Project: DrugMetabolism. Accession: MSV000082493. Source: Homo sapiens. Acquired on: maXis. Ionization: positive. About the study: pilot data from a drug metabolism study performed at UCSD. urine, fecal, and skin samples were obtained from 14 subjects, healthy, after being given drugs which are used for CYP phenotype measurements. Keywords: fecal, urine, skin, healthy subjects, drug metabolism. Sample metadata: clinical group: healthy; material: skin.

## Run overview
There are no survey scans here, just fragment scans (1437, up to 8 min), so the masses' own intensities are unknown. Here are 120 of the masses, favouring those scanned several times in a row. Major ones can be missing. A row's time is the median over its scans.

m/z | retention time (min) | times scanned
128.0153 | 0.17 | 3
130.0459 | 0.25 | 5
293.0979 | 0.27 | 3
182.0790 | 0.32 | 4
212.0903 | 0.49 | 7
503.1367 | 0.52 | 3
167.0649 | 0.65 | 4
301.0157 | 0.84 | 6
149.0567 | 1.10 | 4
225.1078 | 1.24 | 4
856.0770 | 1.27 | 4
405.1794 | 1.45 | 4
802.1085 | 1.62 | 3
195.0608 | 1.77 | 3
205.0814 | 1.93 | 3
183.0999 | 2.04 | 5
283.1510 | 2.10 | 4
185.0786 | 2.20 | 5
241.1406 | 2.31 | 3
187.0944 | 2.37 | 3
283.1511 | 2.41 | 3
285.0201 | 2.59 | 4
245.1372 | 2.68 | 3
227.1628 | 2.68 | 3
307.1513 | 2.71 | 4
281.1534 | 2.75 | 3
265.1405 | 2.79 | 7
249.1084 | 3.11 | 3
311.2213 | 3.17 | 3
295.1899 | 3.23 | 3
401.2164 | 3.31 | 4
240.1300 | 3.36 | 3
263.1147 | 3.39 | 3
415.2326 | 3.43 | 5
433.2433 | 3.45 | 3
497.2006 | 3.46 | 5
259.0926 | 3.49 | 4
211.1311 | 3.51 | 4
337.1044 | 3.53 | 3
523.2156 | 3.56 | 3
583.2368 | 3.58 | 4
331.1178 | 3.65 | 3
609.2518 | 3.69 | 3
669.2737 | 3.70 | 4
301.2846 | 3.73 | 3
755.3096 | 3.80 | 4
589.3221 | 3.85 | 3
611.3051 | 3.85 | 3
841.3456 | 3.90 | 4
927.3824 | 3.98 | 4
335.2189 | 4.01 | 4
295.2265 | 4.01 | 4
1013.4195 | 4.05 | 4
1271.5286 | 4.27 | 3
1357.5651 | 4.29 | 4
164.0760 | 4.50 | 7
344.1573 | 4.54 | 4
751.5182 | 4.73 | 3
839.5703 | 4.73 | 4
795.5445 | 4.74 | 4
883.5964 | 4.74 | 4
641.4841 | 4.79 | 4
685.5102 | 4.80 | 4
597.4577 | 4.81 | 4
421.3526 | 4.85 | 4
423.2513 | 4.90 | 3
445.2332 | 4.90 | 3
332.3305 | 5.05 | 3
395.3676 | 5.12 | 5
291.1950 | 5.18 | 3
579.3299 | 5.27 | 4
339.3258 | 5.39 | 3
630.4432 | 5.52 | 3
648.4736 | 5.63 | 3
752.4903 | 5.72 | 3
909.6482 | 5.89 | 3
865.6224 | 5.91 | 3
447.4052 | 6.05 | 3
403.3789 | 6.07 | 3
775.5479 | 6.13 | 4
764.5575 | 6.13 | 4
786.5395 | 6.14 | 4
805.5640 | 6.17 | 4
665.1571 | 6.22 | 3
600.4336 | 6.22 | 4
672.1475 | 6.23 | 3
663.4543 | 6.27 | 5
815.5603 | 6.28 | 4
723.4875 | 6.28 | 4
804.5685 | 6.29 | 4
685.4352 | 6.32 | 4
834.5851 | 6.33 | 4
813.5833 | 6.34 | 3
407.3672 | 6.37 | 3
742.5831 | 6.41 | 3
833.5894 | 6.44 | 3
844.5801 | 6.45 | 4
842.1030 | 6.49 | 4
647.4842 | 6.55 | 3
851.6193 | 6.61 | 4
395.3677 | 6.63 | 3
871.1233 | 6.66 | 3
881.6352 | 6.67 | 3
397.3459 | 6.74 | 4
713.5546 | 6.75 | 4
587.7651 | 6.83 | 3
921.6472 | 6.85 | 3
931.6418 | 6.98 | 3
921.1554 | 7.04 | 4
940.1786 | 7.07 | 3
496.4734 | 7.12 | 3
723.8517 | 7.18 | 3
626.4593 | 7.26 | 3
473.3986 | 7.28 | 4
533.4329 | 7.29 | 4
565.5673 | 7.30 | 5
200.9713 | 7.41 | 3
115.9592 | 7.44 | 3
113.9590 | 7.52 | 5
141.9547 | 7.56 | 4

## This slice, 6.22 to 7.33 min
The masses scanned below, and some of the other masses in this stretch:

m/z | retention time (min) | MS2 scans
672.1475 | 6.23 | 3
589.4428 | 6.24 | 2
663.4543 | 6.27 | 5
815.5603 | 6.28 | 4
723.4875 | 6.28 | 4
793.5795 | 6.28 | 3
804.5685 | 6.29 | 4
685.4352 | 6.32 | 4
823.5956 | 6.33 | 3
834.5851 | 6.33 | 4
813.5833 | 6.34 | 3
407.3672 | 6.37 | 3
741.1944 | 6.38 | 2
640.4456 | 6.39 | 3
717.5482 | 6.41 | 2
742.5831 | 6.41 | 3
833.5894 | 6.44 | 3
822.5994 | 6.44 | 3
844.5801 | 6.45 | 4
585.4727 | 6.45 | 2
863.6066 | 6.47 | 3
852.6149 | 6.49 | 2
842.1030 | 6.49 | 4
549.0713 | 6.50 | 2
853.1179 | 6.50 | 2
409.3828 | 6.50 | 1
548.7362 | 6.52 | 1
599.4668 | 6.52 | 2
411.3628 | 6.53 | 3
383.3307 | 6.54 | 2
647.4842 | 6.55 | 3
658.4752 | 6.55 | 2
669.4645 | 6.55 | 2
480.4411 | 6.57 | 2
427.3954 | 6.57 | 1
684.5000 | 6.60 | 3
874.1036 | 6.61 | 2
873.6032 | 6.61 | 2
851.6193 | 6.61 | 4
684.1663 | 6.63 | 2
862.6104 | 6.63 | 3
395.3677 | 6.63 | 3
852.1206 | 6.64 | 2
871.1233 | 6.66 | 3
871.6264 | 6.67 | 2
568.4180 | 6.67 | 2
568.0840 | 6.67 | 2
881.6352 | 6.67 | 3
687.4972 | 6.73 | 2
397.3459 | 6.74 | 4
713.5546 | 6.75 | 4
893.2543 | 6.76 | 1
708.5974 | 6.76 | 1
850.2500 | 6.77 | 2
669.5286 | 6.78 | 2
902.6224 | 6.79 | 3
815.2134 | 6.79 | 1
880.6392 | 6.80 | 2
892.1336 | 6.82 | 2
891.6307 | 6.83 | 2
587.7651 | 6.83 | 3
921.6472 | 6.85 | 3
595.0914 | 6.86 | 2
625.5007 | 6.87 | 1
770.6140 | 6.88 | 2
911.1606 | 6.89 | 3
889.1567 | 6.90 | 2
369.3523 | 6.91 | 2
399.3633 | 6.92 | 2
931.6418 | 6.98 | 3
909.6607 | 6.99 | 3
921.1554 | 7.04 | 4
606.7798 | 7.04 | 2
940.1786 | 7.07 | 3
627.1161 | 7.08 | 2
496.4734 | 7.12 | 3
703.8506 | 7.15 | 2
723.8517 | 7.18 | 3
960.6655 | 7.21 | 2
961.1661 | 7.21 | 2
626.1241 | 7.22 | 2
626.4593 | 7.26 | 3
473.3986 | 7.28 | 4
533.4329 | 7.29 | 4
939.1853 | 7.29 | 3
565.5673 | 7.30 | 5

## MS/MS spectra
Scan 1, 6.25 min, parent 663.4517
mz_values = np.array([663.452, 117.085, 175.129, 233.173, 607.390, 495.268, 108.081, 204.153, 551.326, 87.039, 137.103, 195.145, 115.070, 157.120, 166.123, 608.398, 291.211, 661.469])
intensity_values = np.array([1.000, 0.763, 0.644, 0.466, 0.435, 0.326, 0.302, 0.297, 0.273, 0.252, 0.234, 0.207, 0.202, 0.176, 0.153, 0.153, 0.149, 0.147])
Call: The ion is C42H64O4P+. A better scan would help confirm this.

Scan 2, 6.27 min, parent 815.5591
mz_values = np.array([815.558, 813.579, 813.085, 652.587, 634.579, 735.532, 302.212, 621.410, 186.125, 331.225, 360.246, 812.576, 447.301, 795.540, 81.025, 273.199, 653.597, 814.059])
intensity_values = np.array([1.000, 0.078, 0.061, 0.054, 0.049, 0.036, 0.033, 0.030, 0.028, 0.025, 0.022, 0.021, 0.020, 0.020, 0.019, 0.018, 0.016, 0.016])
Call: Best ion formula, uncertain: C46H81NaO8P+. This ion alone may not settle the call.

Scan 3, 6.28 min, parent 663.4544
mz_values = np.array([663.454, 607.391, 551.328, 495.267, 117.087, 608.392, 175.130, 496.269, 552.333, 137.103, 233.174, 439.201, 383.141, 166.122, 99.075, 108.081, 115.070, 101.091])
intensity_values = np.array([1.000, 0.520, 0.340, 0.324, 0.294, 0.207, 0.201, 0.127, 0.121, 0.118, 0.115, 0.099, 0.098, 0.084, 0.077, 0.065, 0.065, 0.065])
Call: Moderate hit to Tris(2,4-di-tert-butylphenyl)phosphate, CC(C)(C)c1ccc(OP(=O)(Oc2ccc(C(C)(C)C)cc2C(C)(C)C)Oc2ccc(C(C)(C)C)cc2C(C)(C)C)c(C(C)(C)C)c1; C42H63O4P as [M+H]+. The formula is firmer than the structure.
Fragment ions: 663.454: C42H64O4P+ precursor | 607.391: C38H56O4P+ (loss of C4H8) | 551.328: C34H48O4P+ | 495.267: C30H40O4P+ | 439.201: C26H32O4P+ | 383.141: C22H24O4P+

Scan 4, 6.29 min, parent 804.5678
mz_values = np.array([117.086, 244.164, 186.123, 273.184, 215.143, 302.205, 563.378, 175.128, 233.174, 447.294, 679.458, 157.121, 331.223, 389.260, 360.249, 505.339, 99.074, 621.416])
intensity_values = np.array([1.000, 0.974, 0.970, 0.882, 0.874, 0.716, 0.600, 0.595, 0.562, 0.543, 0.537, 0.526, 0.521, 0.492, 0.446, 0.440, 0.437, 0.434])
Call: Best ion formula, uncertain: C45H79N3O7P+. This ion alone may not settle the call.
Fragment ions: 447.294: C22H44N2O5P+ | 273.184: C18H25O2+ | 244.164: C11H22N3O3+ | 233.174: C12H25O4+ | 215.143: C15H19O+ | 186.123: C8H16N3O2+ | 157.121: C9H17O2+

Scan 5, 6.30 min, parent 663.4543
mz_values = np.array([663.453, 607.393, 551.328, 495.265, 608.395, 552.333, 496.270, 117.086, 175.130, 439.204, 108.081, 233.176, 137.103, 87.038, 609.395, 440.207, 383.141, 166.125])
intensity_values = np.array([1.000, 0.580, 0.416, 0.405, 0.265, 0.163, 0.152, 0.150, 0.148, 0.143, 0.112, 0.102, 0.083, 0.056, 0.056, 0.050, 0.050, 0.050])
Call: C42H63O4P, [M+H]+: Tris(2,4-di-tert-butylphenyl)phosphate or an isomer (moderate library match). CC(C)(C)c1ccc(OP(=O)(Oc2ccc(C(C)(C)C)cc2C(C)(C)C)Oc2ccc(C(C)(C)C)cc2C(C)(C)C)c(C(C)(C)C)c1.
Fragment ions: 663.453: C42H64O4P+ precursor | 607.393: C38H56O4P+ (loss of C4H8) | 551.328: C34H48O4P+ | 495.265: C30H40O4P+ | 439.204: C26H32O4P+ | 383.141: C22H24O4P+

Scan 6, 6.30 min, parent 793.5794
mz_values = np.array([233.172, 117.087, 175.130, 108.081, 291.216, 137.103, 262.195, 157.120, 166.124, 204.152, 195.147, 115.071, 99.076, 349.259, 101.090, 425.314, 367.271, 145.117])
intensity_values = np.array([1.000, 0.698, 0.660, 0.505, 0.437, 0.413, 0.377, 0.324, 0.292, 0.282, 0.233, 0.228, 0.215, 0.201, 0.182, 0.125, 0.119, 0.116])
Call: Best ion formula, uncertain: C44H83NaO8P+. This ion alone may not settle the call.

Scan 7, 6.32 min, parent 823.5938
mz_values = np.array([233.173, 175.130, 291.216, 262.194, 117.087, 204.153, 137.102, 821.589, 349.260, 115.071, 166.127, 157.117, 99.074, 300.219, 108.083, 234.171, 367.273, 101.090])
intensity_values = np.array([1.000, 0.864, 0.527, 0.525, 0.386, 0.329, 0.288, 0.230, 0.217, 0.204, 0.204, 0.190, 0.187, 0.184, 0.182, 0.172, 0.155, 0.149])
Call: Best ion formula, uncertain: C46H84N2O8P+. This ion alone may not settle the call.

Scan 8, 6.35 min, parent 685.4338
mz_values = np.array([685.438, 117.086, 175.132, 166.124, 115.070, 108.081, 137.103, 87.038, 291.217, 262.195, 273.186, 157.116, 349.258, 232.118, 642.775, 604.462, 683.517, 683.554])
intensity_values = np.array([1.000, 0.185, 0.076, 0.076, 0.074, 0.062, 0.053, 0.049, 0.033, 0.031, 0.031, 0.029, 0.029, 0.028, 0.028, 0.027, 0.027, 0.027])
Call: Comes out with scan 3, and the two masses fit one molecule, C42H63O4P, as [M+H]+ there and [M+Na]+ here. So this ion is probably C42H63NaO4P+.

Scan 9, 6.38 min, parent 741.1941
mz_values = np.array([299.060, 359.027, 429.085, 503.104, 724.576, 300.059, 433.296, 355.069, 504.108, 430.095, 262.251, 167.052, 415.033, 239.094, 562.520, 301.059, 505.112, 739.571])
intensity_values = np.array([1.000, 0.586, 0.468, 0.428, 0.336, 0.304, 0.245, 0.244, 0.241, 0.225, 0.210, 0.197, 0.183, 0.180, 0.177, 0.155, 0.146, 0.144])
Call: Likely siloxane background ion.

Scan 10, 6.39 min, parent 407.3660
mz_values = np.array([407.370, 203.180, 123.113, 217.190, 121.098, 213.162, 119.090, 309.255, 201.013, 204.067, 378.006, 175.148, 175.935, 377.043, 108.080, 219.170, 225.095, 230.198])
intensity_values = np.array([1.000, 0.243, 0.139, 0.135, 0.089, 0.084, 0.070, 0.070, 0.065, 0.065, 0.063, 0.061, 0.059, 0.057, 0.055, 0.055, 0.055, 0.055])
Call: Best ion formula, uncertain: C30H47+. A better scan would help confirm this.

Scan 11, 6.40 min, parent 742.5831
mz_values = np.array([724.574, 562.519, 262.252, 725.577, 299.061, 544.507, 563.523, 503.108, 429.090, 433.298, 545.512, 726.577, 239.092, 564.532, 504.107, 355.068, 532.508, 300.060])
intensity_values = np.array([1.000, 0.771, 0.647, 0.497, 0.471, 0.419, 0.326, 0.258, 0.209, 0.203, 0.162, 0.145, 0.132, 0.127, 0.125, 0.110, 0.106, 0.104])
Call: Ion C42H80NO9+, likely [M+H]+ of C42H79NO9; structure open.
Fragment ions: 724.574: C42H78NO8+ (loss of H2O) | 564.532: C36H70NO3+ | 562.519: C36H68NO3+ | 544.507: C36H66NO2+ | 532.508: C35H66NO2+ | 262.252: C18H32N+ | 239.092: C12H15O5+

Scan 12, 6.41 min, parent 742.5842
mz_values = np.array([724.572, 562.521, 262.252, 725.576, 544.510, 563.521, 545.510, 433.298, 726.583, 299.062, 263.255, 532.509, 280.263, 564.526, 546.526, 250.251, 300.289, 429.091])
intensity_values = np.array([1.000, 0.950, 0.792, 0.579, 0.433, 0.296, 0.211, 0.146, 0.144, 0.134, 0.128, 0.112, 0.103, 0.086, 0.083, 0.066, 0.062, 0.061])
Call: Ion C42H80NO9+, likely [M+H]+ of C42H79NO9; structure open. Likely class: Sphingolipids.
Fragment ions: 724.572: C42H78NO8+ (loss of H2O) | 562.521: C36H68NO3+ | 546.526: C36H68NO2+ | 544.510: C36H66NO2+ | 532.509: C35H66NO2+ | 300.289: C18H38NO2+ | 280.263: C18H34NO+ | 262.252: C18H32N+ | 250.251: C17H32N+

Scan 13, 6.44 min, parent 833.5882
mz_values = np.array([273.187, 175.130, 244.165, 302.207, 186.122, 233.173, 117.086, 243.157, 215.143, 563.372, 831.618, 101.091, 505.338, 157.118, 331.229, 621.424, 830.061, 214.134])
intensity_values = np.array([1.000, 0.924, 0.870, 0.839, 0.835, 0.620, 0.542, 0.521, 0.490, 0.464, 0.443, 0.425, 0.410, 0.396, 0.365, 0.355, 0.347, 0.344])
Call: Best ion formula, uncertain: C48H83NO8P+. The selected precursor is its M+1 isotope peak.

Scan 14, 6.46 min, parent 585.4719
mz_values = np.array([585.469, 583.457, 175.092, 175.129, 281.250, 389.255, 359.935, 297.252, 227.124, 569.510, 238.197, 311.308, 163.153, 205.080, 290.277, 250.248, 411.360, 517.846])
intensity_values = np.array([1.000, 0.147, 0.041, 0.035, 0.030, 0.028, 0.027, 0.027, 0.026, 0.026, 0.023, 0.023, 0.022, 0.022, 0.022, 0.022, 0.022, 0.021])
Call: Best ion formula, uncertain: C32H66NaO7+. This ion alone may not settle the call.

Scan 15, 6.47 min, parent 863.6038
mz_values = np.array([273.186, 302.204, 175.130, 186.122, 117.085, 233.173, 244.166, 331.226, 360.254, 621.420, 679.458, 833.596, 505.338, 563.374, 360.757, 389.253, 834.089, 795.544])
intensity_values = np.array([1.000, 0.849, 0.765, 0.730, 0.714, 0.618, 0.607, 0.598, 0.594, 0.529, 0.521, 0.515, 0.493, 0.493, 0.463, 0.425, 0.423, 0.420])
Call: Precursor loses CH2O to 833.596, C5H8 to 795.544.

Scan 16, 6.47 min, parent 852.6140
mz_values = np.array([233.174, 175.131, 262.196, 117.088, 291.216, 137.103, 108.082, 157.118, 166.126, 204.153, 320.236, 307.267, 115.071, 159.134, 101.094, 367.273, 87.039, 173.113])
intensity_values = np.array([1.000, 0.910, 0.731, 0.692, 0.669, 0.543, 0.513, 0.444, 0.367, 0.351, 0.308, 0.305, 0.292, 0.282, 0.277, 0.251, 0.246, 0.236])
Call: Best ion formula, uncertain: C48H87NO9P+. This ion alone may not settle the call.

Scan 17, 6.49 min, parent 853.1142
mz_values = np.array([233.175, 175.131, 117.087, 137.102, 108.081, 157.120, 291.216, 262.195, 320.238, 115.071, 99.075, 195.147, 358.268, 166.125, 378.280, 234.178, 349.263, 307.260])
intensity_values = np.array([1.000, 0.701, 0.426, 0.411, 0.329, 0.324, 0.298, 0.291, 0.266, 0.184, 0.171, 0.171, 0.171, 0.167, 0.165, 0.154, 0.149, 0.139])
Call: Fragments with one fitting formula: 108.081 C7H10N+.

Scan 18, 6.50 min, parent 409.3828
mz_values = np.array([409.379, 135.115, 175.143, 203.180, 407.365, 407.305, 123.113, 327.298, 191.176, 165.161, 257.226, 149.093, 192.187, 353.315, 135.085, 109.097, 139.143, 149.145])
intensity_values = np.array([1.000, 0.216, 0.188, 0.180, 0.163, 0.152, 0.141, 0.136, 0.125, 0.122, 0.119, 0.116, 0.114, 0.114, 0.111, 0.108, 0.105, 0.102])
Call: Best ion formula, uncertain: C30H49+. A better scan would help confirm this.

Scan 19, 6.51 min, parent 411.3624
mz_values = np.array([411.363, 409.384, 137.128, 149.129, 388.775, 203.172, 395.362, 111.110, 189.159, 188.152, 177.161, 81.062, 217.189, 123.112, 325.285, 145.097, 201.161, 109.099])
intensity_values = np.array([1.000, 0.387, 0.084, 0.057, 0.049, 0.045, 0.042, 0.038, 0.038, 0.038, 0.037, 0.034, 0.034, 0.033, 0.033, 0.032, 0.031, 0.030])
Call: Best ion formula, uncertain: C29H47O+. Possibly formed in the source.

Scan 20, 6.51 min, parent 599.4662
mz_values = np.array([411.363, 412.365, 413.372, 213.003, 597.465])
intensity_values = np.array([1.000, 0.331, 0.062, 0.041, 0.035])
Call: Best ion formula, uncertain: C38H63O5+. A better scan would help confirm this.
Fragment ions: 413.372: C29H49O+ | 411.363: C29H47O+
Ranked candidates for C38H62O5 [M+H]+: CCC(CCC(C)C1CCC2C3C(=O)C=C4CC(OC(=O)CCCCCCCC(=O)O)CCC4(C)C3CCC12C)C(C)C (in silico) 10% | none of these 90%

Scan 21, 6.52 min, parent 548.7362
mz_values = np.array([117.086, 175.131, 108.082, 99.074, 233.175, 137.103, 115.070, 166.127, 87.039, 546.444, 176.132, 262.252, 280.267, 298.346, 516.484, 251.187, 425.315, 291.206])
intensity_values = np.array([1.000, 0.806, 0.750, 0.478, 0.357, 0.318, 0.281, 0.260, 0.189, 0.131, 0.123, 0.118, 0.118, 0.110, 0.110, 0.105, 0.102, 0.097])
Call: Fragments with one fitting formula: 108.082 C7H10N+.

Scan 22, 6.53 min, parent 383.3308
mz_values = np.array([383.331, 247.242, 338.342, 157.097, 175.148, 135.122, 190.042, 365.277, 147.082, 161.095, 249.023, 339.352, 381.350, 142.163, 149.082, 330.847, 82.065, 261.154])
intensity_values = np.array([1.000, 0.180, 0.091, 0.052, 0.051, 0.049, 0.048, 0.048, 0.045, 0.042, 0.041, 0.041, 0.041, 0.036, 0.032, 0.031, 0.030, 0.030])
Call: Best ion formula, uncertain: C27H43O+. A better scan would help confirm this.

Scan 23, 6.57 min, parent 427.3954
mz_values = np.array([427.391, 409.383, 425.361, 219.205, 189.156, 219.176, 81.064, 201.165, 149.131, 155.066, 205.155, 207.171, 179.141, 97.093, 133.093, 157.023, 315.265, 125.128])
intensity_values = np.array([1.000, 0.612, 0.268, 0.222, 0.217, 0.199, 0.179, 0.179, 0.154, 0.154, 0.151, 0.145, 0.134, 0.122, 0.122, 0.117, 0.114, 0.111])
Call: Best ion formula, uncertain: C30H51O+.

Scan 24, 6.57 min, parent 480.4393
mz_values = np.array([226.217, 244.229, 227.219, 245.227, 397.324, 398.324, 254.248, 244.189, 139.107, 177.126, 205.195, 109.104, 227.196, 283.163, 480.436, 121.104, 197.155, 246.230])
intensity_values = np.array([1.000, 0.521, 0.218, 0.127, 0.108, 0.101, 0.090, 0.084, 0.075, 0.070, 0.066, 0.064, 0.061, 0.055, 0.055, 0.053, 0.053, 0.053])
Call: Best ion formula, uncertain: C30H58NO3+.
Fragment ions: 480.436: C30H58NO3+ precursor | 254.248: C16H32NO+ | 245.227: C18H29+ | 244.229: C14H30NO2+ | 244.189: C13H26NO3+ | 226.217: C14H28NO+ | 205.195: C15H25+ | 197.155: C12H21O2+ | 177.126: C12H17O+

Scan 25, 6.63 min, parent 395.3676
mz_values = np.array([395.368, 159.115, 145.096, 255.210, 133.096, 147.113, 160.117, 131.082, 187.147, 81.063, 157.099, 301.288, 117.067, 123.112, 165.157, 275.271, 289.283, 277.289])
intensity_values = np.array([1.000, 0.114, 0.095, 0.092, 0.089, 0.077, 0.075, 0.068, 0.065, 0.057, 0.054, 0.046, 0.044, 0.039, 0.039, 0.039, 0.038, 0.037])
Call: Best ion formula, uncertain: C29H47+. A better scan would help confirm this.

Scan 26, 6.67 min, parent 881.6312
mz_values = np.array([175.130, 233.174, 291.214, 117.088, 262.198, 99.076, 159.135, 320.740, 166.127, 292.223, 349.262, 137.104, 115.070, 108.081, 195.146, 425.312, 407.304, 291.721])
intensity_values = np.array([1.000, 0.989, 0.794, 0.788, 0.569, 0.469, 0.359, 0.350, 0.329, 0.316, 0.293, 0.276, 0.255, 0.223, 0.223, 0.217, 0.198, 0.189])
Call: Fragments with one fitting formula: 108.081 C7H10N+.

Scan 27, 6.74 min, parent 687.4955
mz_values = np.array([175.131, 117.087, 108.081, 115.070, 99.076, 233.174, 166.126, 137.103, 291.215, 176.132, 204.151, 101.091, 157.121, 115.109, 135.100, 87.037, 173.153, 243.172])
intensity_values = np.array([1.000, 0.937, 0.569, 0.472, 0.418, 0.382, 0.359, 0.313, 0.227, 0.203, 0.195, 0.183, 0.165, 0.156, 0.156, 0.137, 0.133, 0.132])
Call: Fragments with one fitting formula: 135.100 C6H15O3+, 108.081 C7H10N+.

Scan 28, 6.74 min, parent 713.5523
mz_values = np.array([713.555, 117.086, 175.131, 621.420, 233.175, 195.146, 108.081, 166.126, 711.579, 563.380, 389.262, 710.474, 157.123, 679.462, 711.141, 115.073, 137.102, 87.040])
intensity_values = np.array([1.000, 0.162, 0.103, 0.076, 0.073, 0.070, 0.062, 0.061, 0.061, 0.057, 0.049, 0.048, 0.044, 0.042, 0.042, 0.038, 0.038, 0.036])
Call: Best ion formula, uncertain: C44H74NO6+. The selected precursor is its M+1 isotope peak.

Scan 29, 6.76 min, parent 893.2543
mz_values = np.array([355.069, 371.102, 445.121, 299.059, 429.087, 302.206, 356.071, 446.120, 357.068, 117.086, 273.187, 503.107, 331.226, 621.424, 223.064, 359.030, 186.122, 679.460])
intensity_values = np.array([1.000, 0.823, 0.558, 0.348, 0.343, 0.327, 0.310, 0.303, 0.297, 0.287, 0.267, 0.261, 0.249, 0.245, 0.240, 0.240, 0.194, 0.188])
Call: Likely siloxane background ion. A better scan would help confirm this.

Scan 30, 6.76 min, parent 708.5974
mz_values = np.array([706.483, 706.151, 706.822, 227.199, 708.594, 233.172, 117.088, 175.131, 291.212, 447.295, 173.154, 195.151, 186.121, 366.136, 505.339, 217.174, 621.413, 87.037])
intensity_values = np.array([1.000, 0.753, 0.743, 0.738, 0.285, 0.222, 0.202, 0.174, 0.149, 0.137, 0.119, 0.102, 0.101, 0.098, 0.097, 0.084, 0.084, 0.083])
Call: Best ion formula, uncertain: C39H82NO9+. Some main peaks are unassigned, so the spectrum may be mixed.

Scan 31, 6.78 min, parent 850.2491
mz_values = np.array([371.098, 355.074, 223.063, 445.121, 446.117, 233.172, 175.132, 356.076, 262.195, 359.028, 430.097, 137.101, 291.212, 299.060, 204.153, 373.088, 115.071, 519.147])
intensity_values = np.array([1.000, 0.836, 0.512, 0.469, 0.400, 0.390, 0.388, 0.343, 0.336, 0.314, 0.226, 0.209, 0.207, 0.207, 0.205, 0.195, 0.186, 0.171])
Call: Likely siloxane background ion. A better scan would help confirm this.

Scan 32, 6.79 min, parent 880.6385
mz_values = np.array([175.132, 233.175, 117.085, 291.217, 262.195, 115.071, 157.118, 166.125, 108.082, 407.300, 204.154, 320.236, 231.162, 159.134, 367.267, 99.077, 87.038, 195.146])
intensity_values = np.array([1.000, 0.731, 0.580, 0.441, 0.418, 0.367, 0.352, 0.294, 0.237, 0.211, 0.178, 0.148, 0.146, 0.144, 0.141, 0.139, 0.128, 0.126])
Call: Fragments with one fitting formula: 108.082 C7H10N+.

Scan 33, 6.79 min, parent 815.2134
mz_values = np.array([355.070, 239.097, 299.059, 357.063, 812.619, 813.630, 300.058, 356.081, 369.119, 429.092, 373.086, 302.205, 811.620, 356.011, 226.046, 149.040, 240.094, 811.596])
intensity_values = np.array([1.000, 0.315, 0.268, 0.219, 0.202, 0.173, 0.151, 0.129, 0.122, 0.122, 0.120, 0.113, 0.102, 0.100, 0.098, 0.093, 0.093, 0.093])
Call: Likely siloxane background ion. A better scan would help confirm this.

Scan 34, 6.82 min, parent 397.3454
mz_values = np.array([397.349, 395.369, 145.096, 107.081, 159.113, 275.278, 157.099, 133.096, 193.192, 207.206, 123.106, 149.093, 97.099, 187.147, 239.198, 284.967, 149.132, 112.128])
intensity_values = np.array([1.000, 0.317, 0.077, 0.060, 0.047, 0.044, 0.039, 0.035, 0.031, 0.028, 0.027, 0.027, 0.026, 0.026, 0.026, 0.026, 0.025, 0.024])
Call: Best ion formula, uncertain: C28H45O+. A better scan would help confirm this.

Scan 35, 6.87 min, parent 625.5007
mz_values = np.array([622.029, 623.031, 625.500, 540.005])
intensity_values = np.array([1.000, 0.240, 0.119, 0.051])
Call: Best ion formula, uncertain: C35H70NaO7+. This ion alone may not settle the call. Some main peaks are unassigned, so the spectrum may be mixed.

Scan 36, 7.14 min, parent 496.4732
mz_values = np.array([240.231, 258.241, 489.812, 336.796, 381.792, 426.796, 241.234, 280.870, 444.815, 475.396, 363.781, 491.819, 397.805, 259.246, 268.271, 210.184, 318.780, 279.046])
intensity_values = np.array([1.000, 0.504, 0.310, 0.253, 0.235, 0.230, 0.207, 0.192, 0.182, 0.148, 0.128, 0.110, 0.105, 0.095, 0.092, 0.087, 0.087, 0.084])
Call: Best ion formula, uncertain: C31H62NO3+. Some main peaks are unassigned, so the spectrum may be mixed.

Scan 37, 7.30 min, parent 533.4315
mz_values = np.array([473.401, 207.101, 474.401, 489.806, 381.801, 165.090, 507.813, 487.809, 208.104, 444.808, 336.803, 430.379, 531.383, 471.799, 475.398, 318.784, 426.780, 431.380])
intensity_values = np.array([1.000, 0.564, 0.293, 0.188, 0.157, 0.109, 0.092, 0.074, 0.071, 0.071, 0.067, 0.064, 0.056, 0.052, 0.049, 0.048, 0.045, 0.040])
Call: Ranked ion formulas (unconfirmed): C32H57N2O4+, score 0.09.

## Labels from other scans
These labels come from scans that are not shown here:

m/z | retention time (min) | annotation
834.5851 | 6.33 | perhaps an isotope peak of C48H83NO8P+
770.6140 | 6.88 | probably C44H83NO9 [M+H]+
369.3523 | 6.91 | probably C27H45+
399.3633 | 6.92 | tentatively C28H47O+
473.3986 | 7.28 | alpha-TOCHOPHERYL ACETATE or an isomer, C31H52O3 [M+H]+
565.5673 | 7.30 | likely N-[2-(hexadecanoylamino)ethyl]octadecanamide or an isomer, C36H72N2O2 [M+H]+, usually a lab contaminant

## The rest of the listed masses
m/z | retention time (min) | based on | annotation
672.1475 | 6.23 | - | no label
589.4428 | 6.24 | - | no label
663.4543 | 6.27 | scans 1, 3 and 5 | tentatively Tris(2,4-di-tert-butylphenyl)phosphate or an isomer, C42H63O4P [M+H]+, usually a lab contaminant
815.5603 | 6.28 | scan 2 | tentatively C46H81NaO8P+
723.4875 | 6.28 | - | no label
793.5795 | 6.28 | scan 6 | tentatively C44H83NaO8P+
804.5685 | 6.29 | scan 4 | tentatively C45H79N3O7P+
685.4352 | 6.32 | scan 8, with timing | probably [M+Na]+ of the molecule that gives 663.4543 (tentatively Tris(2,4-di-tert-butylphenyl)phosphate or an isomer), usually a lab contaminant
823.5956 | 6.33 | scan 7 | tentatively C46H84N2O8P+
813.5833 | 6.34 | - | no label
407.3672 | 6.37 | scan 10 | tentatively C30H47+
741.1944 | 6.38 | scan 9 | probably a siloxane background ion
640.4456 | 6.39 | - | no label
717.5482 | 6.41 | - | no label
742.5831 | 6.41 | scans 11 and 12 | probably C42H79NO9 [M+H]+
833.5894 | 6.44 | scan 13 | perhaps an isotope peak of C48H83NO8P+
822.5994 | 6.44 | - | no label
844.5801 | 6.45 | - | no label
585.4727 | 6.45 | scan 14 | tentatively C32H66NaO7+
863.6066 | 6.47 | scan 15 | no label
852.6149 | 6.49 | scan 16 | tentatively C48H87NO9P+
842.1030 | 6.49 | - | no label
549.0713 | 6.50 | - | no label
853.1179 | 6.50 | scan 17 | no label
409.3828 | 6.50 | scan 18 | tentatively C30H49+
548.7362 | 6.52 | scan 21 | no label
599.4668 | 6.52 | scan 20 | tentatively C38H63O5+
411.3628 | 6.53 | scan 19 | tentatively C29H47O+
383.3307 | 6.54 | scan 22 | tentatively C27H43O+
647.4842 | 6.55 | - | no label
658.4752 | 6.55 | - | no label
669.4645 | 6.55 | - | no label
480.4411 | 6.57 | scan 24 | tentatively C30H58NO3+
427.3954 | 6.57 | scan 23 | tentatively C30H51O+
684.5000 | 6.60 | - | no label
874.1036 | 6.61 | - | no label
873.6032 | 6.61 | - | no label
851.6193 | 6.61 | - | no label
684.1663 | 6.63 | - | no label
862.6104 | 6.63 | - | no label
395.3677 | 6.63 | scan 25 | tentatively C29H47+
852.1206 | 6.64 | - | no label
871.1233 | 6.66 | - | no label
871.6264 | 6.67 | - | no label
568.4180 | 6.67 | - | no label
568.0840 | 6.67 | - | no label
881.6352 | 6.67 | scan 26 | no label
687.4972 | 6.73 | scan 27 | no label
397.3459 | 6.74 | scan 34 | tentatively C28H45O+
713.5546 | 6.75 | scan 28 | perhaps an isotope peak of C44H74NO6+
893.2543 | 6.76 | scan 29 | probably a siloxane background ion
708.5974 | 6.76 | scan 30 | tentatively C39H82NO9+ (the spectrum may be mixed)
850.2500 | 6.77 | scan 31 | probably a siloxane background ion
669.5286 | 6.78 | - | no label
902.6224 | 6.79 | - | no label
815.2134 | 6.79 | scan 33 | probably a siloxane background ion
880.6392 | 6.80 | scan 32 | no label
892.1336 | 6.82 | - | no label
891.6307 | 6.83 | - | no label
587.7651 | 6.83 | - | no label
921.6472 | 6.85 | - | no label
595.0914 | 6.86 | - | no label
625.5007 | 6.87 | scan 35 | tentatively C35H70NaO7+ (the spectrum may be mixed)
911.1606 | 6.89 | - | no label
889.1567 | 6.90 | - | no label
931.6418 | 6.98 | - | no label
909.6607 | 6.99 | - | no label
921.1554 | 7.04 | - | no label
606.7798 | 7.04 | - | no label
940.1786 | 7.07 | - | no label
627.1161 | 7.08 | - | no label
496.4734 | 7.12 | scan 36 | tentatively C31H62NO3+ (the spectrum may be mixed)
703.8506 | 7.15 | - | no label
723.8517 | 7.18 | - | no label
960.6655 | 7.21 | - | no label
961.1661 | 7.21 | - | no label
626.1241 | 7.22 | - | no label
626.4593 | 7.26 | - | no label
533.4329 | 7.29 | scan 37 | no label
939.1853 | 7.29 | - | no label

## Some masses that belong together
- At 6.27 min, 2 masses probably come from one molecule, tentatively Tris(2,4-di-tert-butylphenyl)phosphate or an isomer (C42H63O4P), usually a lab contaminant: 663.4543 [M+H]+ and 685.4352 [M+Na]+.